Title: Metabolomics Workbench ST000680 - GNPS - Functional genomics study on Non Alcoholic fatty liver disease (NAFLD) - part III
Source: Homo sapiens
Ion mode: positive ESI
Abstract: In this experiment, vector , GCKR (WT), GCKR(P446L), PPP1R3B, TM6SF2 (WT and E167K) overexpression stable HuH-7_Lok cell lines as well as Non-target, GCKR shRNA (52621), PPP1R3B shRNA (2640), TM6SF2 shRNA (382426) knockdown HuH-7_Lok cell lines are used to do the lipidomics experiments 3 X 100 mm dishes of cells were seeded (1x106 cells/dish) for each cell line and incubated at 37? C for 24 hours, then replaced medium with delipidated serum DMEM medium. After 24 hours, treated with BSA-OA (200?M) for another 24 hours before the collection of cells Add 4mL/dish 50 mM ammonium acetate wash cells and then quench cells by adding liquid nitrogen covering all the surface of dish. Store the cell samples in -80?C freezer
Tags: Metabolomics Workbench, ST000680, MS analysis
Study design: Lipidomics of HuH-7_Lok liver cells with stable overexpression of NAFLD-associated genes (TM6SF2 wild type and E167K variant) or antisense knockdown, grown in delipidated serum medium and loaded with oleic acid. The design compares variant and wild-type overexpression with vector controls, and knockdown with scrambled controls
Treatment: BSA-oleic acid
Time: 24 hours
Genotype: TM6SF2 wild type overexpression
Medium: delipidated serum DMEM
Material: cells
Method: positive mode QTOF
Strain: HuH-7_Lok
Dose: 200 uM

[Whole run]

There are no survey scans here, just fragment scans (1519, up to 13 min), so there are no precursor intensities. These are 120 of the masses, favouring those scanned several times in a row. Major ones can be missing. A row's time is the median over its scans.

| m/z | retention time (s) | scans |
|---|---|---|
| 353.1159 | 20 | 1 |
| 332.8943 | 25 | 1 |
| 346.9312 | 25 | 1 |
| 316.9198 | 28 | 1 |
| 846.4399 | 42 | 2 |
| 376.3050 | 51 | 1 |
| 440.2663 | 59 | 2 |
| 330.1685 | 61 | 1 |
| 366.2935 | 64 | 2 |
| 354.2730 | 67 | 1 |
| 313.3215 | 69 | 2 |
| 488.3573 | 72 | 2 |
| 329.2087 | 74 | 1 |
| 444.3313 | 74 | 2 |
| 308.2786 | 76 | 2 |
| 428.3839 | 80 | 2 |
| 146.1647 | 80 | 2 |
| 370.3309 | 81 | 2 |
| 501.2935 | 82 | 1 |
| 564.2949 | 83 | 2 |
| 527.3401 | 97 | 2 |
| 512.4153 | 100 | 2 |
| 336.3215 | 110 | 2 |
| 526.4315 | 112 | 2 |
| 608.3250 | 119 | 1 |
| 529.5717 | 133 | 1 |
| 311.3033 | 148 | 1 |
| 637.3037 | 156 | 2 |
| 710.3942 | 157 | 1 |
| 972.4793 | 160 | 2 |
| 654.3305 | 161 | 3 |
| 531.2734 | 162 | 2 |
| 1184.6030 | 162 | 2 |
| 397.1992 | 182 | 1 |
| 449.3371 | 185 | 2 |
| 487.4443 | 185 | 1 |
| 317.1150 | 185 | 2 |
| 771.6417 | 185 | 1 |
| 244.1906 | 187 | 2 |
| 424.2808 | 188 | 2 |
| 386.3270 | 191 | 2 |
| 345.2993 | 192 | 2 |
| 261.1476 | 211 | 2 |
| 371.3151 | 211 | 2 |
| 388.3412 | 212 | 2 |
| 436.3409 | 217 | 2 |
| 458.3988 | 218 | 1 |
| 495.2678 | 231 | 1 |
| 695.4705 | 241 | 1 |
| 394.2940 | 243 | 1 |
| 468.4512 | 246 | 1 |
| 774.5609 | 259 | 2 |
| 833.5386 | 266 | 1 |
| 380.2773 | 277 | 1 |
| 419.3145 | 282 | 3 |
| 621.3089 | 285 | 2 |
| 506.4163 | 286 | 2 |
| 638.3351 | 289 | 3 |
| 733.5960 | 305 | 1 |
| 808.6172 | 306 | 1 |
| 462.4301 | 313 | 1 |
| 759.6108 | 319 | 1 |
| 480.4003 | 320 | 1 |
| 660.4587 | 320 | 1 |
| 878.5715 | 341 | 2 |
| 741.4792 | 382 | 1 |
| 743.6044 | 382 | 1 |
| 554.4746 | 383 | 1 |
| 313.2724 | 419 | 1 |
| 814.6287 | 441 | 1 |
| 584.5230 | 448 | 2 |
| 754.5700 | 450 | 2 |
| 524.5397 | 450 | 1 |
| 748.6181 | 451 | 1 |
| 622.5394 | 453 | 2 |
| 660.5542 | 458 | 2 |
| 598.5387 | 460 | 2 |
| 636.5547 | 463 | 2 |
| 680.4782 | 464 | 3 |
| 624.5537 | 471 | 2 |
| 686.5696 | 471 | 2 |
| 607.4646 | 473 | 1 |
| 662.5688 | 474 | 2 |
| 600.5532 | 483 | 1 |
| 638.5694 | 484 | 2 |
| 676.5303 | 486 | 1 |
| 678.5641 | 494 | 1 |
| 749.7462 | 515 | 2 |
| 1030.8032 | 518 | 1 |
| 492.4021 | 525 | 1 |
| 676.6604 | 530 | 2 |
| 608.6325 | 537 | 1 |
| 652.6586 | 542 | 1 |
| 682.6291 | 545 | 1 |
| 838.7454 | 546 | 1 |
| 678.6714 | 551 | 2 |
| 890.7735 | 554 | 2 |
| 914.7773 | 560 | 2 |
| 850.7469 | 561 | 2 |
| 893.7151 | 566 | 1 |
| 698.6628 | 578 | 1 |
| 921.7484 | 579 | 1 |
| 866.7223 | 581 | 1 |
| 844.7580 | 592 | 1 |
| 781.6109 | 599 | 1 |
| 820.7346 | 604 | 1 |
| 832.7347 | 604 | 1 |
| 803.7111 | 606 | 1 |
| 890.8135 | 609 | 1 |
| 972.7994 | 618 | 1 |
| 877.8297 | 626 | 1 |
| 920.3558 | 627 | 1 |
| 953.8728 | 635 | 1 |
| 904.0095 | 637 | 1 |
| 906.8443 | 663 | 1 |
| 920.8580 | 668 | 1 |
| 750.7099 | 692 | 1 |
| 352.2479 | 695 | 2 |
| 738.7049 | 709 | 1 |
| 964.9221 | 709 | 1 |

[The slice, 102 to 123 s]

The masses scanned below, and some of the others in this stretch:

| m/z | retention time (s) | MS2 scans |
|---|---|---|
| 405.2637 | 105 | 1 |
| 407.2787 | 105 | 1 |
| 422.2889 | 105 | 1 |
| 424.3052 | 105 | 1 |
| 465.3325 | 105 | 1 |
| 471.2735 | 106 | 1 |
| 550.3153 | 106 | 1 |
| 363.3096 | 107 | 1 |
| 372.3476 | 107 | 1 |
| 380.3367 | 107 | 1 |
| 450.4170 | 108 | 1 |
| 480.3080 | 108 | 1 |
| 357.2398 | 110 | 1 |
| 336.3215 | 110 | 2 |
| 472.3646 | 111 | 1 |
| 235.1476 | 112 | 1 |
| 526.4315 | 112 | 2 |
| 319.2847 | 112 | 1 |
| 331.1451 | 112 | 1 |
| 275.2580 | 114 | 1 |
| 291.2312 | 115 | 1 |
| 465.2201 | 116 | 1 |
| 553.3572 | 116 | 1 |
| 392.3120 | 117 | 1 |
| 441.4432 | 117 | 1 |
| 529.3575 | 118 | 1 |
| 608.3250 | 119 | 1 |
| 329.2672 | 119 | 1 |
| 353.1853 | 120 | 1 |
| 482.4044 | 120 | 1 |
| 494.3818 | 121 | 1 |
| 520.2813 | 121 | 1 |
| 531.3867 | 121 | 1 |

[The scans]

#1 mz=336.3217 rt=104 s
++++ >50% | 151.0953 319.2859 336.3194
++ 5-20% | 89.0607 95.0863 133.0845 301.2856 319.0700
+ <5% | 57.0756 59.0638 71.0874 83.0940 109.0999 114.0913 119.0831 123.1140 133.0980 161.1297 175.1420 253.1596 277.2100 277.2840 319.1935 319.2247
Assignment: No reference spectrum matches. No confident formula. Neutral losses: H2O + NH3 to 301.2856. By mass alone: 95.0863 C7H11+, 89.0607 C4H9O2+.

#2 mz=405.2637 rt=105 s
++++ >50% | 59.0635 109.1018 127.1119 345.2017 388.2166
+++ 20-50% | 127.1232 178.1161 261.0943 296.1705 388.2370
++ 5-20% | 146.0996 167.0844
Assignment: Best ion formula, uncertain: C24H37O5+. This scan alone may not settle the call.

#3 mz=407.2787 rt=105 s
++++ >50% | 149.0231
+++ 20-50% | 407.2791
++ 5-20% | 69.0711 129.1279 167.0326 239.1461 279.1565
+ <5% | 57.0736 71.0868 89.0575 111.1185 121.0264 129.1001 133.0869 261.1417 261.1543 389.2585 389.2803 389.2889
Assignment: Ion C24H39O5+, likely [M+H]+ of C24H38O5; structure open. Likely class: Benzene and substituted derivatives. This scan alone may not settle the call.
Peak formulas, by exact mass: m/z 129.1279 C8H17O+ | m/z 149.0231 C8H5O3+ | m/z 407.2791 precursor

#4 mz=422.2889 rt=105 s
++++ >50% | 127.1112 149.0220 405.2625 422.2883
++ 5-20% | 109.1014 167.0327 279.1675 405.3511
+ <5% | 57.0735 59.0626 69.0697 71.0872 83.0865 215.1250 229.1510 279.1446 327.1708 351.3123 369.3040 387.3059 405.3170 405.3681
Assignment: Best ion formula, uncertain: C24H40NO5+. Another ion of the same compound would help confirm this.
Peak formulas, by exact mass: m/z 109.1014 C8H13+ | m/z 127.1112 C8H15O+ | m/z 405.2625 C24H37O5+ loss of NH3 | m/z 422.2883 precursor

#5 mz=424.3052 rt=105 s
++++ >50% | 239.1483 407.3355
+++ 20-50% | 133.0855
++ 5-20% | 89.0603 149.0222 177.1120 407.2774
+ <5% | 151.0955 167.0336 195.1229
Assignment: Appears at about the same time as scan 3, and together they fit one molecule, C24H38O5, as [M+H]+ there and [M+NH4]+ here. That would make the ion C24H42NO5+.

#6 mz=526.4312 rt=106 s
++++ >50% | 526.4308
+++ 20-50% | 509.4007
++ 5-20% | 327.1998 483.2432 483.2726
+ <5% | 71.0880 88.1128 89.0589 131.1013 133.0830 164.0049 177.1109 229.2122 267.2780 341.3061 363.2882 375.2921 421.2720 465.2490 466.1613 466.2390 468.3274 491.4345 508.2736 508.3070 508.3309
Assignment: Best ion formula, uncertain: C27H60NO8+. This scan alone may not settle the call.

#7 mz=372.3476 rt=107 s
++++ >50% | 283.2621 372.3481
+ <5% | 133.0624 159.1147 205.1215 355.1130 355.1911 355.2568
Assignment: The ion is C22H46NO3+.
Peak formulas, by exact mass: m/z 283.2621 C18H35O2+ loss of C4H11NO | m/z 372.3481 precursor

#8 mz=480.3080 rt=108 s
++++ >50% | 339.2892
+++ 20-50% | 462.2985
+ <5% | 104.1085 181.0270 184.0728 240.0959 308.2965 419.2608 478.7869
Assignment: LPE 18:1, C23H46NO7P, [M+H]+; lysophosphatidylethanolamine by its class-specific fragments.
Peak formulas, by exact mass: m/z 308.2965 C20H38NO+ | m/z 339.2892 C21H39O3+ | m/z 462.2985 C23H45NO6P+ loss of H2O

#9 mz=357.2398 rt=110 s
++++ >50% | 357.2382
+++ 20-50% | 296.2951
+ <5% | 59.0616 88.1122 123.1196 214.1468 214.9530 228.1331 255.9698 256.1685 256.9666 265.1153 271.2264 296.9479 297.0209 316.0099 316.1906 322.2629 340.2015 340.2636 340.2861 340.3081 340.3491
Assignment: Best ion formula, uncertain: C18H38KO4+. Another ion of the same compound would help confirm this.

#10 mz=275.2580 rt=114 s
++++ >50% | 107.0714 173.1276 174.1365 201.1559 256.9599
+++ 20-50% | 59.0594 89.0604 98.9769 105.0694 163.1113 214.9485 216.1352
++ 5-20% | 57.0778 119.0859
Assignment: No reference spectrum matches. No confident formula. By mass alone: 89.0604 C4H9O2+, 59.0594 C2H7N2+.

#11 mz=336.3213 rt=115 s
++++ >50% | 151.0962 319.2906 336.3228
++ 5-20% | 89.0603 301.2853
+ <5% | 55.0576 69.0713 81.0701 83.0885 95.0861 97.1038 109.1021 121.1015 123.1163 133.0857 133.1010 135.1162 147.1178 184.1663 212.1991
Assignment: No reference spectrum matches. No confident formula. Neutral losses: H2O + NH3 to 301.2853. By mass alone: 89.0603 C4H9O2+.

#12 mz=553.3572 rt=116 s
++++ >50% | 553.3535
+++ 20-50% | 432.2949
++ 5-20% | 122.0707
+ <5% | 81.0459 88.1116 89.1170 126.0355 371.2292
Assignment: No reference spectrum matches. No confident formula. By mass alone: 122.0707 C6H8N3+, 88.1116 C5H14N+.

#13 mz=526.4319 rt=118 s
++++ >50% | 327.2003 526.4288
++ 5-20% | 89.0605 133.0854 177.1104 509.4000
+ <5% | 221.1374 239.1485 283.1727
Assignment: Ion C27H60NO8+, likely [M+NH4]+ of C27H56O8; structure open. Likely class: Organooxygen compounds.
Peak formulas, by exact mass: m/z 327.2003 C14H31O8+ | m/z 526.4288 precursor

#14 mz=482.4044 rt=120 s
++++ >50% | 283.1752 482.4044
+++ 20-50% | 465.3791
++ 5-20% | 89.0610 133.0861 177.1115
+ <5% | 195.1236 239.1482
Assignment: Ion C25H56NO7+, likely [M+NH4]+ of C25H52O7; structure open. Likely class: Organooxygen compounds.
Structure candidates for C25H52O7 [M+NH4]+, most likely first: CCCCCCCCCCCCCOCCOCCOCCOCCOCCOCCO 0.22 | CCCCCCCCCCCC(C)OCCOCCOCCOCCOCCOCCO (in silico) 0.10 | not listed 0.68
Peak formulas, by exact mass: m/z 283.1752 C12H27O7+ | m/z 465.3791 C25H53O7+ loss of NH3 | m/z 482.4044 precursor

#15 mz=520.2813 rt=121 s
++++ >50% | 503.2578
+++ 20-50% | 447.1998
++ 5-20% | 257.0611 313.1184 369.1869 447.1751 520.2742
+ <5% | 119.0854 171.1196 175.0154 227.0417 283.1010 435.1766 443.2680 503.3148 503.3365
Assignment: Level 4: C25H43N3O5S | [M+Na]+.
Peak formulas, by exact mass: m/z 313.1184 C12H22N2NaO4S+ | m/z 503.2578 C25H40N2NaO5S+ loss of NH3

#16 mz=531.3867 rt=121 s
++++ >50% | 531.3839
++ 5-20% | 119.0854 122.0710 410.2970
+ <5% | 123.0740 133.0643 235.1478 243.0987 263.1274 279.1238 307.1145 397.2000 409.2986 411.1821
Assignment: Ion C27H56NaO8+, likely [M+Na]+ of C27H56O8; structure open. Likely class: Organooxygen compounds. Another ion of the same compound would help confirm this.
Peak formulas, by exact mass: m/z 119.0854 C9H11+ | m/z 133.0643 C9H9O+ | m/z 531.3839 precursor

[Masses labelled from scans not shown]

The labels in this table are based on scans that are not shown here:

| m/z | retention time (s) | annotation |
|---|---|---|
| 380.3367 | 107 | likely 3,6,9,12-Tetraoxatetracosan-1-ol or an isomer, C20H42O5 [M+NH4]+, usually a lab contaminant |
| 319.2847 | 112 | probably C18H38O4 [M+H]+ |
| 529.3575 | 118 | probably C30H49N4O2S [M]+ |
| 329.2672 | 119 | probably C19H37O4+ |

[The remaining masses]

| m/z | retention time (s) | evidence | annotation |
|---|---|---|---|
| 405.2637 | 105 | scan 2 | tentatively C24H37O5+ |
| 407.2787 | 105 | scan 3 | probably C24H38O5 [M+H]+ |
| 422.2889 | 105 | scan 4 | tentatively C24H40NO5+ |
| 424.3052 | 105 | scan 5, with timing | probably [M+NH4]+ of the molecule that gives 407.2787 (C24H38O5) |
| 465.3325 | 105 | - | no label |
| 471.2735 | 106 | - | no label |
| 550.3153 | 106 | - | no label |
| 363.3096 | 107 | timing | probably [M+H]+ of the molecule that gives 380.3367 (likely 3,6,9,12-Tetraoxatetracosan-1-ol or an isomer), usually a lab contaminant |
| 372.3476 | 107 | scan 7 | C22H46NO3+ |
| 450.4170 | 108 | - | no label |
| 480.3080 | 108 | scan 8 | LPE 18:1, C23H46NO7P [M+H]+ |
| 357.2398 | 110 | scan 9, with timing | probably [M+K]+ of the molecule that gives 319.2847 (C18H38O4) |
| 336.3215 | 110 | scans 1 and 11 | no label |
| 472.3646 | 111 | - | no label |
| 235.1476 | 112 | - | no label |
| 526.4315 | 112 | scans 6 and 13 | probably C27H56O8 [M+NH4]+, in a PEG-type series, so probably a contaminant |
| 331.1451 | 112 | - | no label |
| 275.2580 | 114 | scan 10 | no label |
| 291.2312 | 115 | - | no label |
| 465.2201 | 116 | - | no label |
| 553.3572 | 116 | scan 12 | no label |
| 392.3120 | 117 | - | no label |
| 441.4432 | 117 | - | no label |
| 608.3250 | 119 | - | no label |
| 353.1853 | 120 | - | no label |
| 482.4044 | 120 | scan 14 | probably C25H52O7 [M+NH4]+, in a PEG-type series, so probably a contaminant |
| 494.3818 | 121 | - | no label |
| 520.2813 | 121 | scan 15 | probably C25H43N3O5S [M+Na]+ |
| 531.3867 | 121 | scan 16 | probably C27H56O8 [M+Na]+ |

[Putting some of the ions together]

- At 105 s, 2 masses probably come from one molecule, C24H38O5: 407.2787 [M+H]+ and 424.3052 [M+NH4]+.
- At 107 s, 2 masses probably come from one molecule, likely 3,6,9,12-Tetraoxatetracosan-1-ol or an isomer (C20H42O5), usually a lab contaminant: 380.3367 [M+NH4]+ and 363.3096 [M+H]+.
- At 112 s, 2 masses probably come from one molecule, C18H38O4: 319.2847 [M+H]+ and 357.2398 [M+K]+.